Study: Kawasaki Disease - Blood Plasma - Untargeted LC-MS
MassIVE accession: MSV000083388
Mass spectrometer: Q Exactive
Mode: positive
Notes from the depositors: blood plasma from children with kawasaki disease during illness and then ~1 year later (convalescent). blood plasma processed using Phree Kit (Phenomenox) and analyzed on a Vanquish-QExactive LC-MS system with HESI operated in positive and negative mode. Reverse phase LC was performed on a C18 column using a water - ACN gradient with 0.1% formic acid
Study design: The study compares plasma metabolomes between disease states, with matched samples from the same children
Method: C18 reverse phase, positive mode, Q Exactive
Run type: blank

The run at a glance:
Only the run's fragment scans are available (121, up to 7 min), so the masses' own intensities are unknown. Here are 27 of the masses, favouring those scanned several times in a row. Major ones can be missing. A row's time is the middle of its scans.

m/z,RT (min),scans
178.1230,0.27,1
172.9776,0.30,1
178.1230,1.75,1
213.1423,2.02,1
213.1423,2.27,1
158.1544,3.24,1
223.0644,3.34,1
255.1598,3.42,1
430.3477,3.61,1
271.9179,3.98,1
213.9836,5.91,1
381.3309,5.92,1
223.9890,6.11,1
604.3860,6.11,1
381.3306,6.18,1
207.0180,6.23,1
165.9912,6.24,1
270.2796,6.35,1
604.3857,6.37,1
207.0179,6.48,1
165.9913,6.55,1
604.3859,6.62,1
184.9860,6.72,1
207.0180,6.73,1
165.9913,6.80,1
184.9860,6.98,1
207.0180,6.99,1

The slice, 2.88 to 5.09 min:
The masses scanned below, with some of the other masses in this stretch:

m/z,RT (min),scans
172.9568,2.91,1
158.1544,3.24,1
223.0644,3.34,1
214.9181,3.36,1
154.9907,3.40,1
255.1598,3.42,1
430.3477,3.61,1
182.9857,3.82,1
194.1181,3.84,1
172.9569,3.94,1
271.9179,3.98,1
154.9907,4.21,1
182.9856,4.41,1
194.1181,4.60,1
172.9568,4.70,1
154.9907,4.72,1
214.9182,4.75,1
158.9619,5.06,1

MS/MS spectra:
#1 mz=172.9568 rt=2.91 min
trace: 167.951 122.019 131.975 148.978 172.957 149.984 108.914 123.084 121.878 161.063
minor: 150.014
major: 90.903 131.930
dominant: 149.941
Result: Likely inorganic or metal-containing ion.

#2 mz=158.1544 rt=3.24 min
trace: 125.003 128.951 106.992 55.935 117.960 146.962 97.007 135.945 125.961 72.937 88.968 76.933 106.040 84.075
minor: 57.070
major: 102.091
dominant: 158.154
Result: Peaks explained: 102.091 C5H12NO+, 57.070 C4H9+. C9H20NO+; most likely C9H19NO as [M+H]+. No structure assigned.
Candidates for C9H19NO [M+H]+, with the chance of each: 3-methyl-N-(2-methylpropyl)butanamide, CC(C)CNC(=O)CC(C)C: 0.06; N-(2-methylpropyl)pentanamide, CCCCC(=O)NCC(C)C: 0.06; N,N-dibutylformamide, CCCCN(C=O)CCCC: 0.05; not listed: 0.83

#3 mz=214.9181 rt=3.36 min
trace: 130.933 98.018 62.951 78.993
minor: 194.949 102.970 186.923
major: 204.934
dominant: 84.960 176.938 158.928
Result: Likely inorganic or metal-containing ion.

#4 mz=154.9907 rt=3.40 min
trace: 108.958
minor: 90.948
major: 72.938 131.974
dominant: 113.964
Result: Likely inorganic or metal-containing ion.

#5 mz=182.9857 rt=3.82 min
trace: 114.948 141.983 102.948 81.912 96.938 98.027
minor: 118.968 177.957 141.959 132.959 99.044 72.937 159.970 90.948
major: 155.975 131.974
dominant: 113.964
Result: Likely inorganic or metal-containing ion.

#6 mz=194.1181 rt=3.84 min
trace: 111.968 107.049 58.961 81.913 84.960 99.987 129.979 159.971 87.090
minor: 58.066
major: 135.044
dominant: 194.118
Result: Peaks explained: 135.044 C8H7O2+, 107.049 C7H7O+, 58.066 C3H8N+. Tentatively (4-carboxyphenyl)methyl-trimethylazanium, C[N+](C)(C)Cc1ccc(C(=O)O)cc1 (C11H16NO2, [M]+).
Candidates for C11H16NO2 [M]+, with the chance of each: (4-carboxyphenyl)methyl-trimethylazanium, C[N+](C)(C)Cc1ccc(C(=O)O)cc1: 0.58; (3-carboxyphenyl)methyl-trimethylazanium, C[N+](C)(C)Cc1cccc(C(=O)O)c1: 0.06; not listed: 0.36

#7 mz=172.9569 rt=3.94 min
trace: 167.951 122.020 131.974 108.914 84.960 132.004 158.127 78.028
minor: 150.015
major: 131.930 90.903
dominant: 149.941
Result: Likely inorganic or metal-containing ion.

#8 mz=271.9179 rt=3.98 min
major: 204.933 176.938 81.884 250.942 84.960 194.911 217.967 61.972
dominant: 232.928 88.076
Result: Likely inorganic or metal-containing ion.

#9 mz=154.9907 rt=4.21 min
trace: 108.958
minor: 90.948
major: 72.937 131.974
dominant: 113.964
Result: Likely inorganic or metal-containing ion.

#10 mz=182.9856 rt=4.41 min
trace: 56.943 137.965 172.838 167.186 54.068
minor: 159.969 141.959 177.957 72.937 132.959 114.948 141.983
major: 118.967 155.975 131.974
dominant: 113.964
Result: Likely inorganic or metal-containing ion.

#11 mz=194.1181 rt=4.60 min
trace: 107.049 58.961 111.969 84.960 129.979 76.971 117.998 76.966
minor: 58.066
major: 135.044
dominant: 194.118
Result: Assigned ions: 135.044 C8H7O2+, 107.049 C7H7O+, 58.066 C3H8N+. Tentatively (4-carboxyphenyl)methyl-trimethylazanium, C[N+](C)(C)Cc1ccc(C(=O)O)cc1 (C11H16NO2, [M]+).
Candidates for C11H16NO2 [M]+, with the chance of each: (4-carboxyphenyl)methyl-trimethylazanium, C[N+](C)(C)Cc1ccc(C(=O)O)cc1: 0.58; (3-carboxyphenyl)methyl-trimethylazanium, C[N+](C)(C)Cc1cccc(C(=O)O)c1: 0.06; not listed: 0.36

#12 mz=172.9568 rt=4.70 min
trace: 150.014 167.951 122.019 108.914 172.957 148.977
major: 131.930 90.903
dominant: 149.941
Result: Likely inorganic or metal-containing ion.

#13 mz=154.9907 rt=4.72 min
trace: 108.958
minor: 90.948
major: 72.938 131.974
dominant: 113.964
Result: Likely inorganic or metal-containing ion.

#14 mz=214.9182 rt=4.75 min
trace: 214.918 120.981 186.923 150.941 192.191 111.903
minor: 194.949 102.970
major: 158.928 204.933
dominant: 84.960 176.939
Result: Likely inorganic or metal-containing ion.

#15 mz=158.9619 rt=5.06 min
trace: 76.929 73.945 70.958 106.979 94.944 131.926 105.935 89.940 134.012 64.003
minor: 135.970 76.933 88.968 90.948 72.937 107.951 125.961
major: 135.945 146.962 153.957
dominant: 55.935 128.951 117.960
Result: Likely salt cluster ion.

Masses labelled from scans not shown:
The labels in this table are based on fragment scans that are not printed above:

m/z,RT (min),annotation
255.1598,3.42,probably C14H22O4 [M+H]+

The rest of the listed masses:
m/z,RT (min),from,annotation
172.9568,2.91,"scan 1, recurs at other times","probably an inorganic or metal-containing ion (perhaps background, or a peak's tail)"
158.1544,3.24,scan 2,probably C9H19NO [M+H]+
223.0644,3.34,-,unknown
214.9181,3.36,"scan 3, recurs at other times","probably an inorganic or metal-containing ion (perhaps background, or a peak's tail)"
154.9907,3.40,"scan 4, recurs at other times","probably an inorganic or metal-containing ion (perhaps background, or a peak's tail)"
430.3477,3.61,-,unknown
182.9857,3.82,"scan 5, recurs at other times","probably an inorganic or metal-containing ion (perhaps background, or a peak's tail)"
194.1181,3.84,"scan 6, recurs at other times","tentatively (4-carboxyphenyl)methyl-trimethylazanium, C11H16NO2 [M]+, usually a lab contaminant (perhaps background, or a peak's tail)"
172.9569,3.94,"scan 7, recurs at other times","probably an inorganic or metal-containing ion (perhaps background, or a peak's tail)"
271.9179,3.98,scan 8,probably an inorganic or metal-containing ion
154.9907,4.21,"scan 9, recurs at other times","probably an inorganic or metal-containing ion (perhaps background, or a peak's tail)"
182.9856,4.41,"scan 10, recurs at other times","probably an inorganic or metal-containing ion (perhaps background, or a peak's tail)"
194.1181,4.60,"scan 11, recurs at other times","tentatively (4-carboxyphenyl)methyl-trimethylazanium, C11H16NO2 [M]+, usually a lab contaminant (perhaps background, or a peak's tail)"
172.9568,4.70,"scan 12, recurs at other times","probably an inorganic or metal-containing ion (perhaps background, or a peak's tail)"
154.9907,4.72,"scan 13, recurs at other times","probably an inorganic or metal-containing ion (perhaps background, or a peak's tail)"
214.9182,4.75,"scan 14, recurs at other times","probably an inorganic or metal-containing ion (perhaps background, or a peak's tail)"
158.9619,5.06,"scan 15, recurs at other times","probably a salt cluster ion (perhaps background, or a peak's tail)"